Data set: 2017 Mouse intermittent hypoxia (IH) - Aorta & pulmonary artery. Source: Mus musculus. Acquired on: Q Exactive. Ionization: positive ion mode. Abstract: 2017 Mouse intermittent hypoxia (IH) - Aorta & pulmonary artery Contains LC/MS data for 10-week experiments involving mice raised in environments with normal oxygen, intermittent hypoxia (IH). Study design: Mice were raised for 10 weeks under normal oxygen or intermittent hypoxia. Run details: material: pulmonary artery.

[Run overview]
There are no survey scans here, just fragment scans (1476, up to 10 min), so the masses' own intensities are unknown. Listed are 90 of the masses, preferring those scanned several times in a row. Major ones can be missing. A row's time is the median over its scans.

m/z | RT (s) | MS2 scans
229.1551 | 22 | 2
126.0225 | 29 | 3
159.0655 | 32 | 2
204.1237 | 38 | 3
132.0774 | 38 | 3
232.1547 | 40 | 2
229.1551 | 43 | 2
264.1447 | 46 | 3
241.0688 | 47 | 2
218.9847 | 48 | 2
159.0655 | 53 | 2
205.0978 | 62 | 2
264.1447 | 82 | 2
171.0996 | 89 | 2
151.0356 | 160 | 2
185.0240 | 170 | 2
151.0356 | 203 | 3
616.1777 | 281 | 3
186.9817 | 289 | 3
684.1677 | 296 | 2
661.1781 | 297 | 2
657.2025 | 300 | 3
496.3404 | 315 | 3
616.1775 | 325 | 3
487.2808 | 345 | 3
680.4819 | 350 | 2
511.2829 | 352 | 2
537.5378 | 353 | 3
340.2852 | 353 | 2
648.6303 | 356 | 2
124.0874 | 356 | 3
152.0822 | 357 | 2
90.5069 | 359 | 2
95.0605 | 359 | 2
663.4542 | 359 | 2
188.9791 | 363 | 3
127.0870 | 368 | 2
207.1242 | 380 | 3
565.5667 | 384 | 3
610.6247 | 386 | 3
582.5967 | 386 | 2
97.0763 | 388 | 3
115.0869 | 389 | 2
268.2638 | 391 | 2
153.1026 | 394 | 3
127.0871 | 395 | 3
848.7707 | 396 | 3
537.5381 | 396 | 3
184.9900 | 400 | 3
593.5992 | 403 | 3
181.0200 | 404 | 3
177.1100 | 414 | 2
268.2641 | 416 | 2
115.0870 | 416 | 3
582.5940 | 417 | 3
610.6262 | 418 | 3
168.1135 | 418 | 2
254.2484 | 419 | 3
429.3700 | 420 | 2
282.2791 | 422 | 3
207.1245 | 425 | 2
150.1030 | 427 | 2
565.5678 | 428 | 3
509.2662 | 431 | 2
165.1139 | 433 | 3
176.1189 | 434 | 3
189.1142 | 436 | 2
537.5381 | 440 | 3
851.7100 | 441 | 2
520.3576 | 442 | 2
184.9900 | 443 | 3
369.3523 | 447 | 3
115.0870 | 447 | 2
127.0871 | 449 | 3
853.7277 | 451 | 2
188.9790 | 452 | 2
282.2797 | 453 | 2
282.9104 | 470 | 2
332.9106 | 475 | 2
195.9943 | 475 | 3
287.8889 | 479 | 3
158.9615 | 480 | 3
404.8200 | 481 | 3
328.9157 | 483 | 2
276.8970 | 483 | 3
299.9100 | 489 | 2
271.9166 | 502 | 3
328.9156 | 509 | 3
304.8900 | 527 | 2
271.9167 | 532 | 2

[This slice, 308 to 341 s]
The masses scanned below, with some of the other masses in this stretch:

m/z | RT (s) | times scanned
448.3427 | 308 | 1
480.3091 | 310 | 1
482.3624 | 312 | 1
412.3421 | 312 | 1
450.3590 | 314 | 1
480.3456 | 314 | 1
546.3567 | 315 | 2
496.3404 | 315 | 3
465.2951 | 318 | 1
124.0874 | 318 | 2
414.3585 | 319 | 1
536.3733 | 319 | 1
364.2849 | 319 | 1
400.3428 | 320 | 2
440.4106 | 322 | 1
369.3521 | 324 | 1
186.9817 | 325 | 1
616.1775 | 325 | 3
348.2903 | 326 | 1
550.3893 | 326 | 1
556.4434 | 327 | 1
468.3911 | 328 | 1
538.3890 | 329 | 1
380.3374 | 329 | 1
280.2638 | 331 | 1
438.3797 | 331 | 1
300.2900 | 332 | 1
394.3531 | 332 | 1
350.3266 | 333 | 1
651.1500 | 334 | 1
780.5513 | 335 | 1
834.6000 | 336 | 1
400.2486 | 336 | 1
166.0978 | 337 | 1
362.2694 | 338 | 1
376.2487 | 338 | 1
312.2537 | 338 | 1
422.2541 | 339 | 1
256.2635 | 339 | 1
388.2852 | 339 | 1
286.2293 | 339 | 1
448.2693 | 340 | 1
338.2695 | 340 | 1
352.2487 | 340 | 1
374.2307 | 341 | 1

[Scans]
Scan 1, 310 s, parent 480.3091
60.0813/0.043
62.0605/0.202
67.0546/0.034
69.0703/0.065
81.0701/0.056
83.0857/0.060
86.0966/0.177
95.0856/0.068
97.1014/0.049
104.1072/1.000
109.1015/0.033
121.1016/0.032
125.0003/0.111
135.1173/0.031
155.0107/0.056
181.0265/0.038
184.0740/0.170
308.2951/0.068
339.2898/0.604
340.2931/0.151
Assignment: Ion formula C23H47NO7P+; adduct and structure open. Estimated probability 1.00.
Peak formulas, by exact mass:
- 339.2898: C21H39O3+ (loss of C2H8NO4P)
- 308.2951: C20H38NO+ (loss of C3H9O6P)
- 184.0740: C5H15NO4P+
- 155.0107: C3H8O5P+
- 125.0003: C2H6O4P+
- 104.1072: C5H14NO+
- 97.1014: C7H13+
- 95.0856: C7H11+
- 86.0966: C5H12N+
- 83.0857: C6H11+
- 81.0701: C6H9+
- 69.0703: C5H9+
- 62.0605: C2H8NO+
- 60.0813: C3H10N+

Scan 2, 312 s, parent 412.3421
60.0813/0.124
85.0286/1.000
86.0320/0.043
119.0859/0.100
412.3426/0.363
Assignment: Level 3: CAR 17:1 | C24H45NO4 | [M+H]+.
Peak formulas, by exact mass:
- 412.3426: precursor
- 119.0859: C9H11+
- 85.0286: C4H5O2+
- 60.0813: C3H10N+

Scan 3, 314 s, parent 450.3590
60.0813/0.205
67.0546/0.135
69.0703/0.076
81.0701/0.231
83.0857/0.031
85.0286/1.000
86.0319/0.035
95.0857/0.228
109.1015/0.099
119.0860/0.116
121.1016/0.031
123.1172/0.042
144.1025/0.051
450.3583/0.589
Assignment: Ion formula C27H48NO4+; adduct and structure open. Estimated probability 1.00. Class: Fatty Acyls.
Peak formulas, by exact mass:
- 450.3583: precursor
- 144.1025: C7H14NO2+
- 123.1172: C9H15+
- 119.0860: C9H11+
- 109.1015: C8H13+
- 95.0857: C7H11+
- 85.0286: C4H5O2+
- 81.0701: C6H9+
- 69.0703: C5H9+
- 67.0546: C5H7+
- 60.0813: C3H10N+

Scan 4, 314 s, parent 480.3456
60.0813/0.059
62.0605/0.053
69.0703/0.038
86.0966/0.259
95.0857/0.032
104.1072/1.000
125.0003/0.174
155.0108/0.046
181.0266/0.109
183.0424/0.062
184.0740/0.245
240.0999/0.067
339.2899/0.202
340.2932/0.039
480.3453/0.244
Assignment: Ion formula C24H51NO6P+; adduct and structure open. Estimated probability 1.00.
Peak formulas, by exact mass:
- 480.3453: precursor
- 339.2899: C21H39O3+
- 240.0999: C8H19NO5P+
- 184.0740: C5H15NO4P+
- 183.0424: C5H12O5P+
- 181.0266: C5H10O5P+
- 155.0108: C3H8O5P+
- 125.0003: C2H6O4P+
- 104.1072: C5H14NO+
- 86.0966: C5H12N+
- 62.0605: C2H8NO+
- 60.0813: C3H10N+

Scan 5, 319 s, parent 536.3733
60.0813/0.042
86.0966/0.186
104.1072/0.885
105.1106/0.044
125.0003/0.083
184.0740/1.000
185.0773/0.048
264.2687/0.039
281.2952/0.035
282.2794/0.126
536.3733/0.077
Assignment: [M+H]+ of LPC 19:1, C27H54NO7P (rule-based lipid annotation). Double-bond position and branching are not determined.
Peak formulas, by exact mass:
- 536.3733: precursor
- 282.2794: C18H36NO+
- 184.0740: C5H15NO4P+
- 125.0003: C2H6O4P+
- 104.1072: C5H14NO+
- 86.0966: C5H12N+
- 60.0813: C3H10N+

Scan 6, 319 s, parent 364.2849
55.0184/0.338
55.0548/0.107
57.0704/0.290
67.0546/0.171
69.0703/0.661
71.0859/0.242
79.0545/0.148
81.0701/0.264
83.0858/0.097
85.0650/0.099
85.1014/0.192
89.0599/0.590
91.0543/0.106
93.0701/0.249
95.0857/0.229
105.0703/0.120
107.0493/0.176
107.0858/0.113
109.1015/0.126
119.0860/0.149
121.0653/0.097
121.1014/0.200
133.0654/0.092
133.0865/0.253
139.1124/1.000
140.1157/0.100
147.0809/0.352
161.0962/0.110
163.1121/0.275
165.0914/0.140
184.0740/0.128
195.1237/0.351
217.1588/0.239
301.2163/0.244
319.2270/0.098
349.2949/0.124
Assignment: Ion formula C22H38NO3+; adduct and structure open. Estimated probability 0.96.
Peak formulas, by exact mass:
- 319.2270: C20H31O3+ (loss of C2H7N)
- 301.2163: C20H29O2+
- 217.1588: C15H21O+ (loss of C7H17NO2)
- 165.0914: C10H13O2+ (loss of C12H25NO)
- 163.1121: C11H15O+
- 161.0962: C11H13O+
- 147.0809: C10H11O+
- 139.1124: C9H15O+
- 133.0654: C9H9O+
- 121.1014: C9H13+
- 121.0653: C8H9O+
- 119.0860: C9H11+
- 109.1015: C8H13+
- 107.0858: C8H11+
- 107.0493: C7H7O+
- 105.0703: C8H9+
- 95.0857: C7H11+
- 93.0701: C7H9+
- 91.0543: C7H7+
- 85.1014: C6H13+
- 85.0650: C5H9O+
- 83.0858: C6H11+
- 81.0701: C6H9+
- 79.0545: C6H7+
- 71.0859: C5H11+
- 69.0703: C5H9+
- 67.0546: C5H7+
- 57.0704: C4H9+
- 55.0548: C4H7+
- 55.0184: C3H3O+

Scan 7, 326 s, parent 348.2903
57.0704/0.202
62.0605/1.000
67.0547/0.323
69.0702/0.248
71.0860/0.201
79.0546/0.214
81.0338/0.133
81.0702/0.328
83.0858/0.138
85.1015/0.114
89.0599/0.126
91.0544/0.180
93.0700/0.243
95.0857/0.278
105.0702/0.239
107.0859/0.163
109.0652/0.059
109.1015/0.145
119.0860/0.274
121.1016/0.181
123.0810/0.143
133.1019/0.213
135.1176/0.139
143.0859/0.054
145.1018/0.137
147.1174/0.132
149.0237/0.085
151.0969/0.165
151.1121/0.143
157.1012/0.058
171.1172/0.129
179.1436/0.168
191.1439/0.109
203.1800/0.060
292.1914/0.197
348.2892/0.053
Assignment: NAE 20:4, C22H37NO2, [M+H]+; N-acylethanolamine by its class-specific fragments.
Peak formulas, by exact mass:
- 348.2892: precursor
- 203.1800: C15H23+ (loss of C7H15NO2)
- 191.1439: C13H19O+ (loss of C9H19NO)
- 179.1436: C12H19O+ (loss of C10H19NO)
- 171.1172: C13H15+
- 157.1012: C12H13+
- 151.1121: C10H15O+ (loss of C12H23NO)
- 147.1174: C11H15+
- 145.1018: C11H13+
- 143.0859: C11H11+
- 135.1176: C10H15+
- 133.1019: C10H13+
- 123.0810: C8H11O+
- 121.1016: C9H13+
- 119.0860: C9H11+
- 109.1015: C8H13+
- 109.0652: C7H9O+
- 107.0859: C8H11+
- 105.0702: C8H9+
- 95.0857: C7H11+
- 93.0700: C7H9+
- 91.0544: C7H7+
- 85.1015: C6H13+
- 83.0858: C6H11+
- 81.0702: C6H9+
- 81.0338: C5H5O+
- 79.0546: C6H7+
- 71.0860: C5H11+
- 69.0702: C5H9+
- 67.0547: C5H7+
- 62.0605: C2H8NO+
- 57.0704: C4H9+

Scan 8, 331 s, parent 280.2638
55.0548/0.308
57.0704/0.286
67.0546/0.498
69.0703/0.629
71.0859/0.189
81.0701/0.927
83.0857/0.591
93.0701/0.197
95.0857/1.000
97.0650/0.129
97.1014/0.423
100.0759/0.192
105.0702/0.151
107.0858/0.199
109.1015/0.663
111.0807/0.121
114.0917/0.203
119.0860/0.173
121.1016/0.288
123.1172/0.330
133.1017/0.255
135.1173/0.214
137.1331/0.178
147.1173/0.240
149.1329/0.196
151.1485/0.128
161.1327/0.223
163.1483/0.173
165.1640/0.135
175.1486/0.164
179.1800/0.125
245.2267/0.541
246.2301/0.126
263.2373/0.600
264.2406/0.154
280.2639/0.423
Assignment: Ion formula C18H34NO+; adduct and structure open. Possibly formed in the source. Estimated probability 1.00.
Peak formulas, by exact mass:
- 280.2639: precursor
- 263.2373: C18H31O+ (loss of NH3)
- 245.2267: C18H29+ (loss of H2O + NH3)
- 179.1800: C13H23+ (loss of C5H11NO)
- 165.1640: C12H21+ (loss of C6H13NO)
- 163.1483: C12H19+ (loss of C6H15NO)
- 151.1485: C11H19+ (loss of C7H15NO)
- 149.1329: C11H17+ (loss of C7H17NO)
- 147.1173: C11H15+
- 137.1331: C10H17+ (loss of C8H17NO)
- 135.1173: C10H15+ (loss of C8H19NO)
- 133.1017: C10H13+
- 123.1172: C9H15+ (loss of C9H19NO)
- 121.1016: C9H13+ (loss of C9H21NO)
- 119.0860: C9H11+
- 114.0917: C6H12NO+ (loss of C12H22)
- 111.0807: C7H11O+ (loss of C11H23N)
- 109.1015: C8H13+ (loss of C10H21NO)
- 107.0858: C8H11+ (loss of C10H23NO)
- 105.0702: C8H9+
- 100.0759: C5H10NO+ (loss of C13H24)
- 97.1014: C7H13+ (loss of C11H21NO)
- 97.0650: C6H9O+ (loss of C12H25N)
- 95.0857: C7H11+ (loss of C11H23NO)
- 93.0701: C7H9+ (loss of C11H25NO)
- 83.0857: C6H11+ (loss of C12H23NO)
- 81.0701: C6H9+ (loss of C12H25NO)
- 71.0859: C5H11+
- 69.0703: C5H9+
- 67.0546: C5H7+
- 57.0704: C4H9+
- 55.0548: C4H7+

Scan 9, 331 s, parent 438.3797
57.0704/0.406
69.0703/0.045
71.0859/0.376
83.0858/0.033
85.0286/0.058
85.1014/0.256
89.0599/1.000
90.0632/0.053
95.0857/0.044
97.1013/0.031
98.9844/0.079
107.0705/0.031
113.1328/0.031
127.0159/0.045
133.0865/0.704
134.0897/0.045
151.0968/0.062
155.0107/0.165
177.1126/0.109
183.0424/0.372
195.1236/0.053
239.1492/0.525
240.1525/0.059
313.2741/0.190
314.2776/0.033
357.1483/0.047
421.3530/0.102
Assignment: Ion C23H52NO6+, likely [M+NH4]+ of C23H48O6; structure open. Estimated probability 0.96.
Peak formulas, by exact mass:
- 421.3530: C23H49O6+ (loss of NH3)
- 239.1492: C10H23O6+ (loss of C13H29N)
- 195.1236: C8H19O5+
- 151.0968: C6H15O4+
- 95.0857: C7H11+
- 85.1014: C6H13+
- 85.0286: C4H5O2+
- 71.0859: C5H11+
- 69.0703: C5H9+
- 57.0704: C4H9+

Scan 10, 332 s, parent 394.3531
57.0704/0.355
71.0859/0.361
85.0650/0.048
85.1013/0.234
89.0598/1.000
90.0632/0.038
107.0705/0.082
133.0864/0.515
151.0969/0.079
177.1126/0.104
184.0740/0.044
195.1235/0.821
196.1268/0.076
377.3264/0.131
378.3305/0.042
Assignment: Ion C21H48NO5+, likely [M+NH4]+ of C21H44O5; structure open. Estimated probability 0.99.
Peak formulas, by exact mass:
- 377.3264: C21H45O5+ (loss of NH3)
- 195.1235: C8H19O5+ (loss of C13H29N)
- 151.0969: C6H15O4+
- 107.0705: C4H11O3+
- 85.1013: C6H13+
- 85.0650: C5H9O+
- 71.0859: C5H11+
- 57.0704: C4H9+

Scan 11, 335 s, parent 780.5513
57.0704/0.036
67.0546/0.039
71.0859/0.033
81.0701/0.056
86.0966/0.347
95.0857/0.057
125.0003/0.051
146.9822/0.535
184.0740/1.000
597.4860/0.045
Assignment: A weak lead: PC 36:5, C44H78NO8P, [M+H]+. Estimated probability 0.68.
Peak formulas, by exact mass:
- 597.4860: C32H70O7P+ (loss of C12H9NO)
- 184.0740: C5H15NO4P+
- 125.0003: C2H6O4P+
- 95.0857: C7H11+
- 86.0966: C5H12N+
- 81.0701: C6H9+

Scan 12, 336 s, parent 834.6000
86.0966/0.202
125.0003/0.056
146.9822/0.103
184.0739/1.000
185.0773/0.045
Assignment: [M+H]+ of PC 40:6, C48H84NO8P. Estimated probability 0.98.
Peak formulas, by exact mass:
- 184.0739: C5H15NO4P+
- 125.0003: C2H6O4P+
- 86.0966: C5H12N+

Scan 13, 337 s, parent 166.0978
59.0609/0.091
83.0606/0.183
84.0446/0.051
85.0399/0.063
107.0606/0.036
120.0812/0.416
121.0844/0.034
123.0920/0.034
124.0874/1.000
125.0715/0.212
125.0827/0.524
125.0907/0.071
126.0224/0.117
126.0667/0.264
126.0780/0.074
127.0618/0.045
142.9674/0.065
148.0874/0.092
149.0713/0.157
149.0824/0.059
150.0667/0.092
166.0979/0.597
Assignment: Ion formula C8H12N3O+; adduct and structure open. Estimated probability 0.96.
Peak formulas, by exact mass:
- 166.0979: precursor
- 150.0667: C7H8N3O+ (loss of CH4)
- 149.0713: C8H9N2O+ (loss of NH3)
- 148.0874: C8H10N3+ (loss of H2O)
- 126.0667: C5H8N3O+ (loss of C3H4)
- 125.0715: C6H9N2O+ (loss of C2H3N)
- 124.0874: C6H10N3+ (loss of C2H2O)
- 85.0399: C3H5N2O+ (loss of C5H7N)
- 84.0446: C4H6NO+ (loss of C4H6N2)
- 83.0606: C4H7N2+ (loss of C4H5NO)
- 59.0609: C2H7N2+ (loss of C6H5NO)

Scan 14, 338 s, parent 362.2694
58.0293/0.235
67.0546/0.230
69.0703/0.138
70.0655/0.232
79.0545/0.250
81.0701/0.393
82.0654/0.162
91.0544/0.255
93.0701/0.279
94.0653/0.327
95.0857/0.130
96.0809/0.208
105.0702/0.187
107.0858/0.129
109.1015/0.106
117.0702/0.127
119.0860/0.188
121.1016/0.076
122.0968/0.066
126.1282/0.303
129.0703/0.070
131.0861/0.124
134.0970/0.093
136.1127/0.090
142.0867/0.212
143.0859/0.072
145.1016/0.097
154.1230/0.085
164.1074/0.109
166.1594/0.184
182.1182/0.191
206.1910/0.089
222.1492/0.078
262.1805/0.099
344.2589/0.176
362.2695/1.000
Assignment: Ion formula C22H36NO3+; adduct and structure open. Estimated probability 0.98.
Peak formulas, by exact mass:
- 362.2695: precursor
- 344.2589: C22H34NO2+ (loss of H2O)
- 262.1805: C16H24NO2+ (loss of C6H12O)
- 222.1492: C13H20NO2+ (loss of C9H16O)
- 206.1910: C14H24N+ (loss of C8H12O3)
- 182.1182: C10H16NO2+ (loss of C12H20O)
- 166.1594: C11H20N+ (loss of C11H16O3)
- 164.1074: C10H14NO+ (loss of C12H22O2)
- 154.1230: C9H16NO+
- 145.1016: C11H13+
- 143.0859: C11H11+
- 142.0867: C7H12NO2+
- 136.1127: C9H14N+
- 134.0970: C9H12N+
- 131.0861: C10H11+
- 129.0703: C10H9+
- 126.1282: C8H16N+
- 122.0968: C8H12N+
- 121.1016: C9H13+
- 119.0860: C9H11+
- 117.0702: C9H9+
- 109.1015: C8H13+
- 107.0858: C8H11+
- 105.0702: C8H9+
- 96.0809: C6H10N+
- 95.0857: C7H11+
- 94.0653: C6H8N+
- 93.0701: C7H9+
- 91.0544: C7H7+
- 82.0654: C5H8N+
- 81.0701: C6H9+
- 79.0545: C6H7+
- 70.0655: C4H8N+
- 69.0703: C5H9+
- 67.0546: C5H7+
- 58.0293: C2H4NO+

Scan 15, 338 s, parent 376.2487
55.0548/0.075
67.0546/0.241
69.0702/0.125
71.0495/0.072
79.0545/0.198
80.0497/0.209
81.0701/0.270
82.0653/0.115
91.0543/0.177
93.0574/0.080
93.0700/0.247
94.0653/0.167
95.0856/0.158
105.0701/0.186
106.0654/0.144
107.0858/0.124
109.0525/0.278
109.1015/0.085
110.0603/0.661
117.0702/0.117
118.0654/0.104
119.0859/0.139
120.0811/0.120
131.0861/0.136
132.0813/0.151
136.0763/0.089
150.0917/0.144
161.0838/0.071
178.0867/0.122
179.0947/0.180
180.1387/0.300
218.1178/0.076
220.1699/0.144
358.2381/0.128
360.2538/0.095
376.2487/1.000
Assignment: Ion formula C22H34NO4+; adduct and structure open. Estimated probability 0.99.
Peak formulas, by exact mass:
- 376.2487: precursor
- 358.2381: C22H32NO3+ (loss of H2O)
- 220.1699: C14H22NO+ (loss of C8H12O3)
- 218.1178: C13H16NO2+ (loss of C9H18O2)
- 180.1387: C11H18NO+ (loss of C11H16O3)
- 179.0947: C10H13NO2+•
- 178.0867: C10H12NO2+ (loss of C12H22O2)
- 161.0838: C10H11NO+•
- 150.0917: C9H12NO+
- 136.0763: C8H10NO+
- 132.0813: C9H10N+
- 131.0861: C10H11+
- 120.0811: C8H10N+
- 119.0859: C9H11+
- 118.0654: C8H8N+
- 117.0702: C9H9+
- 110.0603: C6H8NO+
- 109.1015: C8H13+
- 109.0525: C6H7NO+•
- 107.0858: C8H11+
- 106.0654: C7H8N+
- 105.0701: C8H9+
- 95.0856: C7H11+
- 94.0653: C6H8N+
- 93.0700: C7H9+
- 93.0574: C6H7N+•
- 91.0543: C7H7+
- 82.0653: C5H8N+
- 81.0701: C6H9+
- 80.0497: C5H6N+
- 79.0545: C6H7+
- 71.0495: C4H7O+
- 69.0702: C5H9+
- 67.0546: C5H7+
- 55.0548: C4H7+

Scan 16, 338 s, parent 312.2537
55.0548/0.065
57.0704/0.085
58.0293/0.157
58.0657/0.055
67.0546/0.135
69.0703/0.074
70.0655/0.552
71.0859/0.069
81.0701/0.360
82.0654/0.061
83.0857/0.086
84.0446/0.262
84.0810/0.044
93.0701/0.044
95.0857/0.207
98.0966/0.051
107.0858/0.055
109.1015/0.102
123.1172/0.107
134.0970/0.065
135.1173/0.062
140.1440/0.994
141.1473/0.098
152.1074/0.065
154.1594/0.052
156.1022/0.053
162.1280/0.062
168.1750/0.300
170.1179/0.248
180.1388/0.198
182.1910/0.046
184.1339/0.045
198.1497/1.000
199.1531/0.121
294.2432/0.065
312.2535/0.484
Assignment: Ion formula probably C18H34NO3+. Estimated probability 0.71.
Peak formulas, by exact mass:
- 312.2535: precursor
- 294.2432: C18H32NO2+ (loss of H2O)
- 198.1497: C11H20NO2+ (loss of C7H14O)
- 184.1339: C10H18NO2+ (loss of C8H16O)
- 182.1910: C12H24N+ (loss of C6H10O3)
- 180.1388: C11H18NO+ (loss of C7H16O2)
- 170.1179: C9H16NO2+ (loss of C9H18O)
- 168.1750: C11H22N+ (loss of C7H12O3)
- 162.1280: C11H16N+
- 156.1022: C8H14NO2+ (loss of C10H20O)
- 154.1594: C10H20N+ (loss of C8H14O3)
- 152.1074: C9H14NO+ (loss of C9H20O2)
- 140.1440: C9H18N+ (loss of C9H16O3)
- 135.1173: C10H15+ (loss of C8H19NO3)
- 134.0970: C9H12N+
- 123.1172: C9H15+ (loss of C9H19NO3)
- 109.1015: C8H13+
- 107.0858: C8H11+
- 98.0966: C6H12N+
- 95.0857: C7H11+
- 93.0701: C7H9+
- 84.0810: C5H10N+
- 84.0446: C4H6NO+
- 83.0857: C6H11+
- 82.0654: C5H8N+
- 81.0701: C6H9+
- 71.0859: C5H11+
- 70.0655: C4H8N+
- 69.0703: C5H9+
- 67.0546: C5H7+
- 58.0657: C3H8N+
- 58.0293: C2H4NO+
- 57.0704: C4H9+
- 55.0548: C4H7+

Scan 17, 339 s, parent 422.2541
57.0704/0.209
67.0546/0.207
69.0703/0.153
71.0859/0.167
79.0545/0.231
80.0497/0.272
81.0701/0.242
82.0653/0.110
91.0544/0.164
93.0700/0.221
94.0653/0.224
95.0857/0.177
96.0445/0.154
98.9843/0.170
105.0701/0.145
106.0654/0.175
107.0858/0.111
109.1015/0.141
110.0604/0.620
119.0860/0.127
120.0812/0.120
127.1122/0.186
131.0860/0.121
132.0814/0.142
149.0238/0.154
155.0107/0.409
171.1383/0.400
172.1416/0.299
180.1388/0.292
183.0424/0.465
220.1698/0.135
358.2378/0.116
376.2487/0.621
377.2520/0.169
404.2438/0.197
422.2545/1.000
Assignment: Ion formula C23H36NO6+; adduct and structure open. Estimated probability 0.93.
Peak formulas, by exact mass:
- 422.2545: precursor
- 404.2438: C23H34NO5+ (loss of H2O)
- 376.2487: C22H34NO4+ (loss of CH2O2)
- 358.2378: C22H32NO3+ (loss of CH2O2 + H2O)
- 220.1698: C14H22NO+
- 180.1388: C11H18NO+
- 171.1383: C10H19O2+
- 149.0238: C8H5O3+
- 132.0814: C9H10N+
- 131.0860: C10H11+
- 127.1122: C8H15O+
- 120.0812: C8H10N+
- 119.0860: C9H11+
- 110.0604: C6H8NO+
- 109.1015: C8H13+
- 107.0858: C8H11+
- 106.0654: C7H8N+
- 105.0701: C8H9+
- 96.0445: C5H6NO+
- 95.0857: C7H11+
- 94.0653: C6H8N+
- 93.0700: C7H9+
- 91.0544: C7H7+
- 82.0653: C5H8N+
- 81.0701: C6H9+
- 80.0497: C5H6N+
- 79.0545: C6H7+
- 71.0859: C5H11+
- 69.0703: C5H9+
- 67.0546: C5H7+
- 57.0704: C4H9+

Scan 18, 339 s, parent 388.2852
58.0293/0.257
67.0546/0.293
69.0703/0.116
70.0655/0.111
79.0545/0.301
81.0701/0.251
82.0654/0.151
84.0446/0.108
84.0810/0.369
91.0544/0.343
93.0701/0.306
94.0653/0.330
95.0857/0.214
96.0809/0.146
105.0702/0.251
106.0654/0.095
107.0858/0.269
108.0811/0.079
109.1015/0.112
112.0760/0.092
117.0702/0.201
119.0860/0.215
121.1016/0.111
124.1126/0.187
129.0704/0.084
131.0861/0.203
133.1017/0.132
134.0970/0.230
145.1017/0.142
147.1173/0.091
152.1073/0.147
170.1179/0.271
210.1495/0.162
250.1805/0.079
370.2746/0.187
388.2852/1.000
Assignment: Ion formula C24H38NO3+; adduct and structure open. Estimated probability 0.99.
Peak formulas, by exact mass:
- 388.2852: precursor
- 370.2746: C24H36NO2+ (loss of H2O)
- 250.1805: C15H24NO2+ (loss of C9H14O)
- 210.1495: C12H20NO2+ (loss of C12H18O)
- 170.1179: C9H16NO2+
- 152.1073: C9H14NO+
- 147.1173: C11H15+
- 145.1017: C11H13+
- 134.0970: C9H12N+
- 133.1017: C10H13+
- 131.0861: C10H11+
- 129.0704: C10H9+
- 124.1126: C8H14N+
- 121.1016: C9H13+
- 119.0860: C9H11+
- 117.0702: C9H9+
- 112.0760: C6H10NO+
- 109.1015: C8H13+
- 108.0811: C7H10N+
- 107.0858: C8H11+
- 106.0654: C7H8N+
- 105.0702: C8H9+
- 96.0809: C6H10N+
- 95.0857: C7H11+
- 94.0653: C6H8N+
- 93.0701: C7H9+
- 91.0544: C7H7+
- 84.0810: C5H10N+
- 84.0446: C4H6NO+
- 82.0654: C5H8N+
- 81.0701: C6H9+
- 79.0545: C6H7+
- 70.0655: C4H8N+
- 69.0703: C5H9+
- 67.0546: C5H7+
- 58.0293: C2H4NO+

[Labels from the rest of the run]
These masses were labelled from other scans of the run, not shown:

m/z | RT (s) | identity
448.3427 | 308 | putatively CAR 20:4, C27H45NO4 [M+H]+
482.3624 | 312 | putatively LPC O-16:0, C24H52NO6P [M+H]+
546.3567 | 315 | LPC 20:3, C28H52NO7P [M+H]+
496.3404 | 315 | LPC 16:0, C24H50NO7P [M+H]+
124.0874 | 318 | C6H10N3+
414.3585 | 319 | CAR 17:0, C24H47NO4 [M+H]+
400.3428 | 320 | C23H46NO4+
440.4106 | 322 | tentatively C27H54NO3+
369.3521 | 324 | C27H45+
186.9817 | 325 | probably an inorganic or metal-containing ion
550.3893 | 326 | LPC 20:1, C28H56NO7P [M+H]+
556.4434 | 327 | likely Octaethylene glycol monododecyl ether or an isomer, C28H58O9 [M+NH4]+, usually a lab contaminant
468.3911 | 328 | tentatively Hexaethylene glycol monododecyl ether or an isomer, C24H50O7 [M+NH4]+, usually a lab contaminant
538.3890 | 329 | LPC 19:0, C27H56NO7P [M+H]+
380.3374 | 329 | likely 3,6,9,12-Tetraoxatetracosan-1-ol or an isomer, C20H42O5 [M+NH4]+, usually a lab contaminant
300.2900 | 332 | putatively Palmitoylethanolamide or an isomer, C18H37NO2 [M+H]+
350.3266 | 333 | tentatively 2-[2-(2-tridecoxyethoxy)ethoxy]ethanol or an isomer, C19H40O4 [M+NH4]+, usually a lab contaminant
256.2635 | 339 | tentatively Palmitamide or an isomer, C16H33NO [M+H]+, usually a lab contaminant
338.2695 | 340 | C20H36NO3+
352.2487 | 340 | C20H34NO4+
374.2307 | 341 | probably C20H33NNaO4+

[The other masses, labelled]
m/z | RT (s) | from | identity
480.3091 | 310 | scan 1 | C23H47NO7P+
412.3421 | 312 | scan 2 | CAR 17:1, C24H45NO4 [M+H]+
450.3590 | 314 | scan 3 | C27H48NO4+
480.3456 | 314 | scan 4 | C24H51NO6P+
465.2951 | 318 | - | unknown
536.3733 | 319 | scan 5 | LPC 19:1, C27H54NO7P [M+H]+
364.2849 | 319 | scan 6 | C22H38NO3+
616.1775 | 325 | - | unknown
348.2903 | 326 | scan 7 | NAE 20:4, C22H37NO2 [M+H]+
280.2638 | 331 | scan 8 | C18H34NO+
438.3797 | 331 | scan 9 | probably C23H48O6 [M+NH4]+
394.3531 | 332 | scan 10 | probably C21H44O5 [M+NH4]+
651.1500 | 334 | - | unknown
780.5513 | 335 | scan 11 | tentatively PC 36:5, C44H78NO8P [M+H]+
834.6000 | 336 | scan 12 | PC 40:6, C48H84NO8P [M+H]+
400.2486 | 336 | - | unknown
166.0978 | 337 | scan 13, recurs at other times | C8H12N3O+ (perhaps background, or a peak's tail)
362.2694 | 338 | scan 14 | C22H36NO3+
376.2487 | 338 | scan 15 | C22H34NO4+
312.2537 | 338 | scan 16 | tentatively C18H34NO3+
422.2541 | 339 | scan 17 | C23H36NO6+
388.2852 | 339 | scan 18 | C24H38NO3+
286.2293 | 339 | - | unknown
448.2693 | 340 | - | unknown